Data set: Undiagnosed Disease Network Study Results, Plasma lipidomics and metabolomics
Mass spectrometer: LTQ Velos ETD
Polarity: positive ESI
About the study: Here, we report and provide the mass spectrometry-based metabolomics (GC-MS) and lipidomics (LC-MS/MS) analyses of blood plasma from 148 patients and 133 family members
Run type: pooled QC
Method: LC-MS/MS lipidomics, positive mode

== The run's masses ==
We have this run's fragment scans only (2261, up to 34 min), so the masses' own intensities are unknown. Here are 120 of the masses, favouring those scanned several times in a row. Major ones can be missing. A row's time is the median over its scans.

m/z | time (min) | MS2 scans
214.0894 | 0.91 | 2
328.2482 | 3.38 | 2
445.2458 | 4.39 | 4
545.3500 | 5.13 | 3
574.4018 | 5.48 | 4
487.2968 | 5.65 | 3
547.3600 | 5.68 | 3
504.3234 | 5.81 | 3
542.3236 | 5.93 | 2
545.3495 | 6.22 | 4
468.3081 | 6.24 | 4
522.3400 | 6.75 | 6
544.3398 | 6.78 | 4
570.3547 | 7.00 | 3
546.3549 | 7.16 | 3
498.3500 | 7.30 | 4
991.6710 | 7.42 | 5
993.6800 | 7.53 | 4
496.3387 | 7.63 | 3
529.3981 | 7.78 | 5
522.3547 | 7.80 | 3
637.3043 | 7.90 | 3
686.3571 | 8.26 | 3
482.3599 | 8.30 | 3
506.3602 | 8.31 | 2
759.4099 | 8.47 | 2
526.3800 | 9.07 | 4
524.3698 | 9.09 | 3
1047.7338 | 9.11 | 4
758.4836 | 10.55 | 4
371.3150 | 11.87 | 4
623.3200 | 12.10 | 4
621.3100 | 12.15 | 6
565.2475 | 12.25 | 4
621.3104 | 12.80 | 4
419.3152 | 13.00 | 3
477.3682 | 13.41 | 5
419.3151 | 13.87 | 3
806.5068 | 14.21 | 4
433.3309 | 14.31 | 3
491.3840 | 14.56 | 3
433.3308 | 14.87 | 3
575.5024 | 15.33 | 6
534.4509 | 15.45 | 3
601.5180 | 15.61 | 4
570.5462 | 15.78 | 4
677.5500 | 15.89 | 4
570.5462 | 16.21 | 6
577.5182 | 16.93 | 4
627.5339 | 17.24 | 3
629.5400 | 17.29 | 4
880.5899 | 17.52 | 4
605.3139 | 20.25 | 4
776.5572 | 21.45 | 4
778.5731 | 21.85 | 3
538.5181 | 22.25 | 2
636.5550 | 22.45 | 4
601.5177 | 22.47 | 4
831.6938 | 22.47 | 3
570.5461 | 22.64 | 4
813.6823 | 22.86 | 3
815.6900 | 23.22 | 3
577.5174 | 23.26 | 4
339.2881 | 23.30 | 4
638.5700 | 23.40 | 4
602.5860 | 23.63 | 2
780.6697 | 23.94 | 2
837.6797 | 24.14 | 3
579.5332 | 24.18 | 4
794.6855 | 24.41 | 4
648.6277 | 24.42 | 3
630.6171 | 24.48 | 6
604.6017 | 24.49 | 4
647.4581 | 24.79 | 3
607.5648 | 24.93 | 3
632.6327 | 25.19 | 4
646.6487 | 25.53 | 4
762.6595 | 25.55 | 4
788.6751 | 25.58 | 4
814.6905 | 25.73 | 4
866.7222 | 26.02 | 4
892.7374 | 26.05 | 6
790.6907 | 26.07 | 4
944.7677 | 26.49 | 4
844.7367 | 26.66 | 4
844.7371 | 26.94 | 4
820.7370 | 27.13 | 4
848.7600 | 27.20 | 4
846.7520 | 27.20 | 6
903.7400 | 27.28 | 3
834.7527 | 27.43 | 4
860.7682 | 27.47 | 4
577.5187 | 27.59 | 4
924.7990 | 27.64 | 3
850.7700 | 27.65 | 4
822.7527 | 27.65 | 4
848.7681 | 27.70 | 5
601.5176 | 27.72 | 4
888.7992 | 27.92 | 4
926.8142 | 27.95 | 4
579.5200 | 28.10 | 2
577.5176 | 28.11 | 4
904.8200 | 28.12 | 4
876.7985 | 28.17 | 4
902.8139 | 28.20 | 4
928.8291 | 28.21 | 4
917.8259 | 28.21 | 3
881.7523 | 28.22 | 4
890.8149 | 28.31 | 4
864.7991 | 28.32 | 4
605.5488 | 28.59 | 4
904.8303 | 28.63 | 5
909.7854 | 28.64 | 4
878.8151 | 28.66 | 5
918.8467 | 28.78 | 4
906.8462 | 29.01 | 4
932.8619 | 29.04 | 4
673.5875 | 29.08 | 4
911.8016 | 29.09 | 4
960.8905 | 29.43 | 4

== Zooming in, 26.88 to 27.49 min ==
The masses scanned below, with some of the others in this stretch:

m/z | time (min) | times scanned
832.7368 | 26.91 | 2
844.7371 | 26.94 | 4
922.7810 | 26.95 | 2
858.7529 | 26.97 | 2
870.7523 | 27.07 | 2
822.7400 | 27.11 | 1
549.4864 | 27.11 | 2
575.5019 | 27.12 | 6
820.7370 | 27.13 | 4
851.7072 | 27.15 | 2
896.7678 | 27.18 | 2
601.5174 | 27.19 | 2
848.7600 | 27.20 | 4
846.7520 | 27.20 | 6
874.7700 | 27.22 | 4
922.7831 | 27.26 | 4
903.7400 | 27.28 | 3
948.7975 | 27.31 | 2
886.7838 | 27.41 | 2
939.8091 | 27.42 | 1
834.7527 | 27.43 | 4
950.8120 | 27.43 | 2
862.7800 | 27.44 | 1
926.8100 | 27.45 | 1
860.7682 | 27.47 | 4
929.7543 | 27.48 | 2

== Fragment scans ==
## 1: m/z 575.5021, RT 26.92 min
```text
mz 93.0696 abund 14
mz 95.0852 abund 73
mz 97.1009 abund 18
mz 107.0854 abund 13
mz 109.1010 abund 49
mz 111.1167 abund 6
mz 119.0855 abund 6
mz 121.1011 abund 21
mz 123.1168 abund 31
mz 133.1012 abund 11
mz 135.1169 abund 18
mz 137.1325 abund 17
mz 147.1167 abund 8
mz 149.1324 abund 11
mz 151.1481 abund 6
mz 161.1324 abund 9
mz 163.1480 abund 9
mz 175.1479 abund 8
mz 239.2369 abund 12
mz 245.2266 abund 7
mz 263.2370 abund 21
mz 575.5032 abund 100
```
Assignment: Ion formula C37H67O4+; adduct and structure open. Class: Glycerolipids.
Peak assignments:
93.0696 = C7H9+
95.0852 = C7H11+
97.1009 = C7H13+
107.0854 = C8H11+
109.1010 = C8H13+
111.1167 = C8H15+
119.0855 = C9H11+
121.1011 = C9H13+
123.1168 = C9H15+
133.1012 = C10H13+
135.1169 = C10H15+
137.1325 = C10H17+
147.1167 = C11H15+
149.1324 = C11H17+
151.1481 = C11H19+
161.1324 = C12H17+
163.1480 = C12H19+
175.1479 = C13H19+
239.2369 = C16H31O+
245.2266 = C18H29+
263.2370 = C18H31O+
575.5032 = C37H67O4+ precursor

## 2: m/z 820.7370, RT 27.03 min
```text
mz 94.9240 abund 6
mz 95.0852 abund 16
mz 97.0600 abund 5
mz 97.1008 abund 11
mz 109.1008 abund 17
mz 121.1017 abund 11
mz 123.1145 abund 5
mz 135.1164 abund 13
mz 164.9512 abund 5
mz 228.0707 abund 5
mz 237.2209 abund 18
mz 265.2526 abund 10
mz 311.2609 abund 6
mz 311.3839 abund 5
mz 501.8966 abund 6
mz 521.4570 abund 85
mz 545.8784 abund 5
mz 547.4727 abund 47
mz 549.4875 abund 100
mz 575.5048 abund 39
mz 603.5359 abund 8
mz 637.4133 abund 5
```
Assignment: Lipid: TG 48:2 (C51H94O6, [M+NH4]+).
Peak assignments:
95.0852 = C7H11+
97.1008 = C7H13+
109.1008 = C8H13+
121.1017 = C9H13+
135.1164 = C10H15+
237.2209 = C16H29O+
265.2526 = C18H33O+
521.4570 = C33H61O4+
547.4727 = C35H63O4+
549.4875 = C35H65O4+
575.5048 = C37H67O4+
603.5359 = C39H71O4+

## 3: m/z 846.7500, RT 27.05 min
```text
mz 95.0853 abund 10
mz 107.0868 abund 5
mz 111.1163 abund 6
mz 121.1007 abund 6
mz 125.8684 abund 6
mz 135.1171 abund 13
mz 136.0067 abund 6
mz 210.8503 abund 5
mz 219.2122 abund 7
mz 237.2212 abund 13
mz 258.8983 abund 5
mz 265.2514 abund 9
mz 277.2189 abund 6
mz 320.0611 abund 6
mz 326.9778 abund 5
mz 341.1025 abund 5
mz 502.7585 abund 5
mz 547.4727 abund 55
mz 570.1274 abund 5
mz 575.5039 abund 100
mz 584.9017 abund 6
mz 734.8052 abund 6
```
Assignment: [M+NH4]+ of TG 50:3, C53H96O6 (rule-based lipid annotation).
Peak assignments:
95.0853 = C7H11+
111.1163 = C8H15+
121.1007 = C9H13+
135.1171 = C10H15+
237.2212 = C16H29O+
265.2514 = C18H33O+
547.4727 = C35H63O4+
575.5039 = C37H67O4+

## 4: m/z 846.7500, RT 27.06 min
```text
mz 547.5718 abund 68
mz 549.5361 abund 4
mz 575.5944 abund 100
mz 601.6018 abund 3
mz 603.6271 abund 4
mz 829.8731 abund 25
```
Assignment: Tentative composition C53H100NO6+. This scan alone may not settle the call.

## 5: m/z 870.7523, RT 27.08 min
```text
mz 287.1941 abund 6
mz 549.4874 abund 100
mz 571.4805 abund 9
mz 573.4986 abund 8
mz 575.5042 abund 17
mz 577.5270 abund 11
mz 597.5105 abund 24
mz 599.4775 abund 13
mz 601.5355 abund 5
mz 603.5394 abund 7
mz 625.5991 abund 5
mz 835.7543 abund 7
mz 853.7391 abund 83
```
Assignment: Tentative composition C55H100NO6+.
Peak assignments:
549.4874 = C35H65O4+
575.5042 = C37H67O4+
597.5105 = C36H69O6+

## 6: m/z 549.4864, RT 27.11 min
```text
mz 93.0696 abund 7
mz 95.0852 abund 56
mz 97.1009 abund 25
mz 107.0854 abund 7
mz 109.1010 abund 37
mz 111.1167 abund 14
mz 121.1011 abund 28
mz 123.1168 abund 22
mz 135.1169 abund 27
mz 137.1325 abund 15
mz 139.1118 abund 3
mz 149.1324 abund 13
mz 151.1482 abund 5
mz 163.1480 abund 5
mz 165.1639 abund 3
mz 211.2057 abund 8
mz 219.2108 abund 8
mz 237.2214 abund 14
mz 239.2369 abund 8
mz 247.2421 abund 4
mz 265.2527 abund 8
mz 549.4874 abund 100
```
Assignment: Ion formula C35H65O4+; adduct and structure open. Class: Glycerolipids.
Peak assignments:
93.0696 = C7H9+
95.0852 = C7H11+
97.1009 = C7H13+
107.0854 = C8H11+
109.1010 = C8H13+
111.1167 = C8H15+
121.1011 = C9H13+
123.1168 = C9H15+
135.1169 = C10H15+
137.1325 = C10H17+
139.1118 = C9H15O+
149.1324 = C11H17+
151.1482 = C11H19+
163.1480 = C12H19+
165.1639 = C12H21+
211.2057 = C14H27O+
219.2108 = C16H27+
237.2214 = C16H29O+
239.2369 = C16H31O+
247.2421 = C18H31+
265.2527 = C18H33O+
549.4874 = C35H65O4+ precursor

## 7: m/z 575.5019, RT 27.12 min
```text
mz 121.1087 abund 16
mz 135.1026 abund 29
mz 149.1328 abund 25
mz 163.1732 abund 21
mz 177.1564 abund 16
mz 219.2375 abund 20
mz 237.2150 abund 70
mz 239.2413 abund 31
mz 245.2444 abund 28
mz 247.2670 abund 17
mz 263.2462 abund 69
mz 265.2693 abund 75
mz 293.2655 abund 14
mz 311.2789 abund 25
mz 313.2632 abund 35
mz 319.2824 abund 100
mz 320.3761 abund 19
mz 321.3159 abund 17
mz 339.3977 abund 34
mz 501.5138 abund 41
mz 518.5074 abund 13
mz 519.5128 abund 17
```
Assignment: Tentative composition C37H67O4+.

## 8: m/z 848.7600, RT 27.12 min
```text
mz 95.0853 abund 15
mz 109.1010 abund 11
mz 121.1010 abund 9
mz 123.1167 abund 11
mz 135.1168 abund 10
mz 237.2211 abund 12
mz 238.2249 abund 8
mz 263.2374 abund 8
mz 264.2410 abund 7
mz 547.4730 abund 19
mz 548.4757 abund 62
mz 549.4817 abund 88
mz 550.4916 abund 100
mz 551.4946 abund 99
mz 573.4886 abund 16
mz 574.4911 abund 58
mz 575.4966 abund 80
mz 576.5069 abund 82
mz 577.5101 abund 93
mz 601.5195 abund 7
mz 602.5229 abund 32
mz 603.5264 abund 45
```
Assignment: Ion formula C53H100NO6+; adduct and structure open. What was isolated is the M+2 isotope of that ion.

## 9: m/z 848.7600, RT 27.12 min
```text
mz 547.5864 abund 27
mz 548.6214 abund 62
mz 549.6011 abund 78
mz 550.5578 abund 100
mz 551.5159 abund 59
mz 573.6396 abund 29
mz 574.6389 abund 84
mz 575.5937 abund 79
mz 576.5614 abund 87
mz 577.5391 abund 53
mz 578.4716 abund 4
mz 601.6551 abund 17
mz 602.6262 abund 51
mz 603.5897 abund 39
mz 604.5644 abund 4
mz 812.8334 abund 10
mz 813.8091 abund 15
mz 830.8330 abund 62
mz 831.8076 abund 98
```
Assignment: Tentative composition C53H100NO6+. What was isolated is the M+2 isotope of that ion.

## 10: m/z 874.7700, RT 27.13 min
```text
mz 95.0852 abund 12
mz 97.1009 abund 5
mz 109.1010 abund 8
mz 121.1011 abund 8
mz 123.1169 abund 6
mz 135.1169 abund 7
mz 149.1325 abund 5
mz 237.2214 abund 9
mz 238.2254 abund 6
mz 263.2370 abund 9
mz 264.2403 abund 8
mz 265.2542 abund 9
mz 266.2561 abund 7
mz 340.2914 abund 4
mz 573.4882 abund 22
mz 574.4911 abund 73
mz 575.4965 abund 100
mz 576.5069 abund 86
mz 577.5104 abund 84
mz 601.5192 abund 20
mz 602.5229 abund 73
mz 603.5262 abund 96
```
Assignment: Fragments with one fitting formula: 135.1169 C10H15+, 123.1169 C9H15+, 121.1011 C9H13+, 109.1010 C8H13+, 95.0852 C7H11+. No formula scored well. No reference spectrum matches.

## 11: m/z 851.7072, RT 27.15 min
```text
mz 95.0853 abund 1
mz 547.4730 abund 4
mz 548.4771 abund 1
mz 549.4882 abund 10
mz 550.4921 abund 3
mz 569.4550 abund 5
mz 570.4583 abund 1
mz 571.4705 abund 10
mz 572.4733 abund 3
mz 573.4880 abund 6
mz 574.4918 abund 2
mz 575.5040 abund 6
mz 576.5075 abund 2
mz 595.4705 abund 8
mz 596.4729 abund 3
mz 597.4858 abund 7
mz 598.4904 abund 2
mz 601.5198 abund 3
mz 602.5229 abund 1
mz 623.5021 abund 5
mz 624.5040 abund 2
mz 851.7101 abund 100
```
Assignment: Elutes with scan 3, and together they fit one molecule, C53H96O6, as [M+NH4]+ there and [M+Na]+ here. So this ion is probably C53H96NaO6+.
Peak assignments:
95.0853 = C7H11+
547.4730 = C35H63O4+
549.4882 = C35H65O4+
573.4880 = C37H65O4+
575.5040 = C37H67O4+
595.4705 = C37H64NaO4+
601.5198 = C39H69O4+
623.5021 = C39H68NaO4+
851.7101 = C53H96NaO6+ precursor

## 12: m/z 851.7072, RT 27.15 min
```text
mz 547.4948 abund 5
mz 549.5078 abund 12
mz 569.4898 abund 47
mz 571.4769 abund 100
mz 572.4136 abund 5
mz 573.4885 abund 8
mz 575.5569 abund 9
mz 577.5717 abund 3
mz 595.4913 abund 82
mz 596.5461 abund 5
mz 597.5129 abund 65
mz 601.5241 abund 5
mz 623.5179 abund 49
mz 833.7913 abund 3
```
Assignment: Appears at about the same time as scan 3, and the two masses fit one molecule, C53H96O6, as [M+NH4]+ there and [M+Na]+ here. That would make the ion C53H96NaO6+.

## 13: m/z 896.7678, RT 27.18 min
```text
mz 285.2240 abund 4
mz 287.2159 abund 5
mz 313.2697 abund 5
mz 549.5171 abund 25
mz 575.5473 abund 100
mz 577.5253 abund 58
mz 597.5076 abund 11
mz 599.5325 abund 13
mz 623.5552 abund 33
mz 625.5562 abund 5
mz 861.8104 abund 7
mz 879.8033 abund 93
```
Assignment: Tentative composition C57H102NO6+.

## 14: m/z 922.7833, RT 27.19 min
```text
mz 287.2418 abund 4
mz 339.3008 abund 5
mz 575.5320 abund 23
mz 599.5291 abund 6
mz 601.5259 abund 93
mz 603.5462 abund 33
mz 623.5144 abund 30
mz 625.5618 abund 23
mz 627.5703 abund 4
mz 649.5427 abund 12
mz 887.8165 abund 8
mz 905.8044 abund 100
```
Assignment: Tentative composition C59H104NO6+.
Peak assignments:
623.5144 = C37H69NO6+•

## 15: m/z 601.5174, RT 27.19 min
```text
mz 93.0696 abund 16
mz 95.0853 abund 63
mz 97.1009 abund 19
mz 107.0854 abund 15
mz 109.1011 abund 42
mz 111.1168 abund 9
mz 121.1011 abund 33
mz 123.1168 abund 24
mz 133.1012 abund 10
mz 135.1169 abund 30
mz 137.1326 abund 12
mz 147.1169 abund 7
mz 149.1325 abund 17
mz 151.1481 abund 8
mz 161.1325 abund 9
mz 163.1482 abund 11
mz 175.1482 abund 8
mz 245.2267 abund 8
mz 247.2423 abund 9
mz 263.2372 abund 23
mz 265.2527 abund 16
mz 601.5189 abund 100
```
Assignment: Tentative composition C39H69O4+.
Peak assignments:
93.0696 = C7H9+
95.0853 = C7H11+
97.1009 = C7H13+
107.0854 = C8H11+
109.1011 = C8H13+
111.1168 = C8H15+
121.1011 = C9H13+
123.1168 = C9H15+
133.1012 = C10H13+
135.1169 = C10H15+
137.1326 = C10H17+
147.1169 = C11H15+
149.1325 = C11H17+
151.1481 = C11H19+
161.1325 = C12H17+
163.1482 = C12H19+
175.1482 = C13H19+
245.2267 = C18H29+
247.2423 = C18H31+
263.2372 = C18H31O+
265.2527 = C18H33O+
601.5189 = C39H69O4+ precursor

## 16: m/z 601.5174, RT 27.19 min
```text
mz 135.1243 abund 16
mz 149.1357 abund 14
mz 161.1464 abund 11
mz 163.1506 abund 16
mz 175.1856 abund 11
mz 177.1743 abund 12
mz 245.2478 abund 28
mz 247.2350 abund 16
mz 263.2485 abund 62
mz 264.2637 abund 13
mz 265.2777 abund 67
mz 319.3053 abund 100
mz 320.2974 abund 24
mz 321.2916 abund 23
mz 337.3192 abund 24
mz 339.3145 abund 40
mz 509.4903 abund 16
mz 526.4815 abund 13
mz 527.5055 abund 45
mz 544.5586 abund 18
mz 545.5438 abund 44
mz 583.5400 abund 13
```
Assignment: Tentative composition C39H69O4+. This scan alone may not settle the call. Much of the strong signal is not assigned to this ion.

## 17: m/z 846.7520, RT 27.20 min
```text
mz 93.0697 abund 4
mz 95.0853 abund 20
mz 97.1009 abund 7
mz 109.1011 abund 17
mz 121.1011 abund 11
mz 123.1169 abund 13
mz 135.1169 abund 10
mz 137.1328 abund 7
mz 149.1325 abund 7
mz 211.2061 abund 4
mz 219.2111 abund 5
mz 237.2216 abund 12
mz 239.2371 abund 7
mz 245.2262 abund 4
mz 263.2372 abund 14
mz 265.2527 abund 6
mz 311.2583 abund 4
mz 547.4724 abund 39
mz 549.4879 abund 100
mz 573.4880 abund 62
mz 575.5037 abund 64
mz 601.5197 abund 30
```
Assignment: [M+NH4]+ of TG 50:3, C53H96O6 (rule-based lipid annotation). Only the total of carbons and double bonds is known.
Peak assignments:
95.0853 = C7H11+
97.1009 = C7H13+
109.1011 = C8H13+
121.1011 = C9H13+
123.1169 = C9H15+
135.1169 = C10H15+
137.1328 = C10H17+
149.1325 = C11H17+
211.2061 = C14H27O+
219.2111 = C16H27+
237.2216 = C16H29O+
239.2371 = C16H31O+
245.2262 = C18H29+
263.2372 = C18H31O+
265.2527 = C18H33O+
547.4724 = C35H63O4+
549.4879 = C35H65O4+
573.4880 = C37H65O4+
575.5037 = C37H67O4+
601.5197 = C39H69O4+

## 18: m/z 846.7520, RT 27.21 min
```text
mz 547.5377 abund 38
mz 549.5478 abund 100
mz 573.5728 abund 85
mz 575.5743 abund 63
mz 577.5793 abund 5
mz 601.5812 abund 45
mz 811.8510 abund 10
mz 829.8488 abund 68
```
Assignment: Tentative composition C53H100NO6+.
Peak assignments:
575.5743 = C39H75O2+
601.5812 = C40H75NO2+•

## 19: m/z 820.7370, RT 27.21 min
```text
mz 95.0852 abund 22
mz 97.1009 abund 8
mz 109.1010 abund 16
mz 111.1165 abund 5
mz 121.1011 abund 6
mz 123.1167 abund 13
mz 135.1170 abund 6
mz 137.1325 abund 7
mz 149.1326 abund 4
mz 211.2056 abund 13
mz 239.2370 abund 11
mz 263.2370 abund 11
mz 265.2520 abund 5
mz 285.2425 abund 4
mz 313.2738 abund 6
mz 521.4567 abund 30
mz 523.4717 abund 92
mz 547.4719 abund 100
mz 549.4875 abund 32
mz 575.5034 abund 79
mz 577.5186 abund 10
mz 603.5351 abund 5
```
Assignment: triacylglycerol; TG 48:2; C51H94O6; [M+NH4]+.
Peak assignments:
95.0852 = C7H11+
97.1009 = C7H13+
109.1010 = C8H13+
111.1165 = C8H15+
121.1011 = C9H13+
123.1167 = C9H15+
135.1170 = C10H15+
137.1325 = C10H17+
149.1326 = C11H17+
211.2056 = C14H27O+
239.2370 = C16H31O+
263.2370 = C18H31O+
265.2520 = C18H33O+
313.2738 = C19H37O3+
521.4567 = C33H61O4+
523.4717 = C33H63O4+
547.4719 = C35H63O4+
549.4875 = C35H65O4+
575.5034 = C37H67O4+
577.5186 = C37H69O4+
603.5351 = C39H71O4+

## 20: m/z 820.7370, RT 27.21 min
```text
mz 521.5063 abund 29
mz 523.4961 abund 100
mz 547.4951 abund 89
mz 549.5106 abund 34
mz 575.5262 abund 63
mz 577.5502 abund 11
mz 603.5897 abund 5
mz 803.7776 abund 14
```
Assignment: Ion formula C51H98NO6+; adduct and structure open. Class: Glycerolipids. This scan alone may not settle the call.
Peak assignments:
575.5262 = C34H71O6+

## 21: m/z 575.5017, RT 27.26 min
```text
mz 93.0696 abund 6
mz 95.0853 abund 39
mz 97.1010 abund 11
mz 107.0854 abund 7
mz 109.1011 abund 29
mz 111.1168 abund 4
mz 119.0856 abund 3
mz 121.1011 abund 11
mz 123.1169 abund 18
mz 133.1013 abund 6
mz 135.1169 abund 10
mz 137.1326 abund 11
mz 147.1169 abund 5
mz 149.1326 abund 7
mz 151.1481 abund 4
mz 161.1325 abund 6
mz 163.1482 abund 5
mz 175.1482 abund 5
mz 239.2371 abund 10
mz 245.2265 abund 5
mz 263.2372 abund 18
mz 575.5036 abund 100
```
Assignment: Ion formula C37H67O4+; adduct and structure open. Class: Glycerolipids.
Peak assignments:
93.0696 = C7H9+
95.0853 = C7H11+
97.1010 = C7H13+
107.0854 = C8H11+
109.1011 = C8H13+
111.1168 = C8H15+
119.0856 = C9H11+
121.1011 = C9H13+
123.1169 = C9H15+
133.1013 = C10H13+
135.1169 = C10H15+
137.1326 = C10H17+
147.1169 = C11H15+
149.1326 = C11H17+
151.1481 = C11H19+
161.1325 = C12H17+
163.1482 = C12H19+
175.1482 = C13H19+
239.2371 = C16H31O+
245.2265 = C18H29+
263.2372 = C18H31O+
575.5036 = C37H67O4+ precursor

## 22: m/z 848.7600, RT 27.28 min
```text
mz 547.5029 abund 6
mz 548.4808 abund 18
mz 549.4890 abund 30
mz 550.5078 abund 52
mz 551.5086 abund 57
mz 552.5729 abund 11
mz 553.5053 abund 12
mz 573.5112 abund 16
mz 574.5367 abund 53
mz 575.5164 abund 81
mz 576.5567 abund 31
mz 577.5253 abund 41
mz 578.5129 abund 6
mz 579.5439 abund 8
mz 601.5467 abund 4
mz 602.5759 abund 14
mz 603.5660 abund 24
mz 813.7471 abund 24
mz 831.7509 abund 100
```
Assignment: Ion formula C53H100NO6+; adduct and structure open. What was isolated is the M+2 isotope of that ion.

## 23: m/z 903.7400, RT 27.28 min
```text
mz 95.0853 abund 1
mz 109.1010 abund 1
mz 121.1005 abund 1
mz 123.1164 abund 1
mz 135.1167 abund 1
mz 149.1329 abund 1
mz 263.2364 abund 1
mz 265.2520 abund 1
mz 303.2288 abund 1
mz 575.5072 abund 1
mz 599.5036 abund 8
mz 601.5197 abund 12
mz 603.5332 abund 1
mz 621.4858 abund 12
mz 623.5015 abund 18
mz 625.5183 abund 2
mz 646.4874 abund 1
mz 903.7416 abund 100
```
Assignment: Likely formula C57H100O6 ([M+Na]+, ion C57H100NaO6+). Class: Glycerolipids.
Peak assignments:
95.0853 = C7H11+
109.1010 = C8H13+
123.1164 = C9H15+
135.1167 = C10H15+
263.2364 = C18H31O+
265.2520 = C18H33O+
303.2288 = C18H32NaO2+
601.5197 = C39H69O4+
903.7416 = C57H100NaO6+ precursor

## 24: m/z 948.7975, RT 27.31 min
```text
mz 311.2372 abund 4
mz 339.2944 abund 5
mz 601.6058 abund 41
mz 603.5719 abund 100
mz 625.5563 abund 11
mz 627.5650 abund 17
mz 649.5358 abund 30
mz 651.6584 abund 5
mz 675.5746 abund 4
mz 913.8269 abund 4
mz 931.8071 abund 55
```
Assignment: Tentative composition C61H106NO6+.

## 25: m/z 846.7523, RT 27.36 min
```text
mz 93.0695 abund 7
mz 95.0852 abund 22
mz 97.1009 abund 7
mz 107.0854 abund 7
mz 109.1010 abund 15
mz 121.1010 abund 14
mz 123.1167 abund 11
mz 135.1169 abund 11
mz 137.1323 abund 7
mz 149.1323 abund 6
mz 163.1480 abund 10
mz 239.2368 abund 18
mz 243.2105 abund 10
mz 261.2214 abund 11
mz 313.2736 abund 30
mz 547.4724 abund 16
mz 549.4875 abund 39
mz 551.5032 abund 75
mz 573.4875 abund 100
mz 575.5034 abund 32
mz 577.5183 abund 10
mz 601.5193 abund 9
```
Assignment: triacylglycerol; TG 50:3; C53H96O6; [M+NH4]+.
Peak assignments:
93.0695 = C7H9+
95.0852 = C7H11+
97.1009 = C7H13+
107.0854 = C8H11+
109.1010 = C8H13+
121.1010 = C9H13+
123.1167 = C9H15+
135.1169 = C10H15+
137.1323 = C10H17+
149.1323 = C11H17+
163.1480 = C12H19+
239.2368 = C16H31O+
243.2105 = C18H27+
261.2214 = C18H29O+
313.2736 = C19H37O3+
547.4724 = C35H63O4+
549.4875 = C35H65O4+
551.5032 = C35H67O4+
573.4875 = C37H65O4+
575.5034 = C37H67O4+
577.5183 = C37H69O4+
601.5193 = C39H69O4+

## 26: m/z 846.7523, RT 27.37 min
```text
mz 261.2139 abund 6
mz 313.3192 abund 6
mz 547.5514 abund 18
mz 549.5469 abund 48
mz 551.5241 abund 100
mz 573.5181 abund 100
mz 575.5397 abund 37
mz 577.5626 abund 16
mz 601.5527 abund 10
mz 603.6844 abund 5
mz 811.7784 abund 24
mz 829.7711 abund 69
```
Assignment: Tentative composition C53H100NO6+.

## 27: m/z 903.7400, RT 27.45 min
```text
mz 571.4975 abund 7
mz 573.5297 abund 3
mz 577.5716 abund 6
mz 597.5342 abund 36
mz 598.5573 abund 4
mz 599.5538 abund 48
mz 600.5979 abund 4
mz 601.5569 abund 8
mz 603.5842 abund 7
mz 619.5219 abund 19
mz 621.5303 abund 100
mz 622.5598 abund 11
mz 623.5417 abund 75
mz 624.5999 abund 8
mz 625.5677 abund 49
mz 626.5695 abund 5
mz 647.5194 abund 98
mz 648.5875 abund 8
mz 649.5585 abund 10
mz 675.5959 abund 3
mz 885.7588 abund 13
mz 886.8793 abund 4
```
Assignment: Ion formula C57H100NaO6+; adduct and structure open. Class: Glycerolipids. This scan alone may not settle the call.
Peak assignments:
577.5716 = C42H73+
623.5417 = C42H71O3+
647.5194 = C38H72NaO6+

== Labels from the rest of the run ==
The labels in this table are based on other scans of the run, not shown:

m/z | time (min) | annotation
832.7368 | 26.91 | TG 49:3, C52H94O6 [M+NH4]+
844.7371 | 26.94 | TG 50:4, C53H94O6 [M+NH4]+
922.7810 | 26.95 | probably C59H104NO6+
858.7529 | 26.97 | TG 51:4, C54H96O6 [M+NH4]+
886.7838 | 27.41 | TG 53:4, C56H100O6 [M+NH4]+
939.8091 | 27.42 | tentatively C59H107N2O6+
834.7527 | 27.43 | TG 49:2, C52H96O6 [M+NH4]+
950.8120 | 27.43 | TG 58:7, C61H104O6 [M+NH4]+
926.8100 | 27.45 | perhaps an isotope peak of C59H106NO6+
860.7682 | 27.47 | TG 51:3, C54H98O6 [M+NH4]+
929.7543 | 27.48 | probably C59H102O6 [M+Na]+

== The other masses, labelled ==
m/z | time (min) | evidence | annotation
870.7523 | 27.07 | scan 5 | tentatively C55H100NO6+
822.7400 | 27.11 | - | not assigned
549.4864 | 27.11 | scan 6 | C35H65O4+
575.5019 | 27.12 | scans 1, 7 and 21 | C37H67O4+
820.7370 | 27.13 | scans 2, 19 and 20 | TG 48:2, C51H94O6 [M+NH4]+
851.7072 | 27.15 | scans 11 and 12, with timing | probably [M+Na]+ of the molecule that gives 846.7520 (TG 50:3)
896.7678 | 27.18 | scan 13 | tentatively C57H102NO6+
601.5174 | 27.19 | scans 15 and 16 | tentatively C39H69O4+
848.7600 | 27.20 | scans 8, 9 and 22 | perhaps an isotope peak of C53H100NO6+
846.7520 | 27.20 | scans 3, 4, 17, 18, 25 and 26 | TG 50:3, C53H96O6 [M+NH4]+
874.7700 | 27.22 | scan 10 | not assigned
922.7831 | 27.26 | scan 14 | tentatively C59H104NO6+
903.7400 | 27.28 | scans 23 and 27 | probably C57H100O6 [M+Na]+
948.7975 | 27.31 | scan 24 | tentatively C61H106NO6+
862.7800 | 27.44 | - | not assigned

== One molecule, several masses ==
- At 27.20 min, 2 masses probably come from one molecule, TG 50:3 (C53H96O6): 846.7520 [M+NH4]+ and 851.7072 [M+Na]+.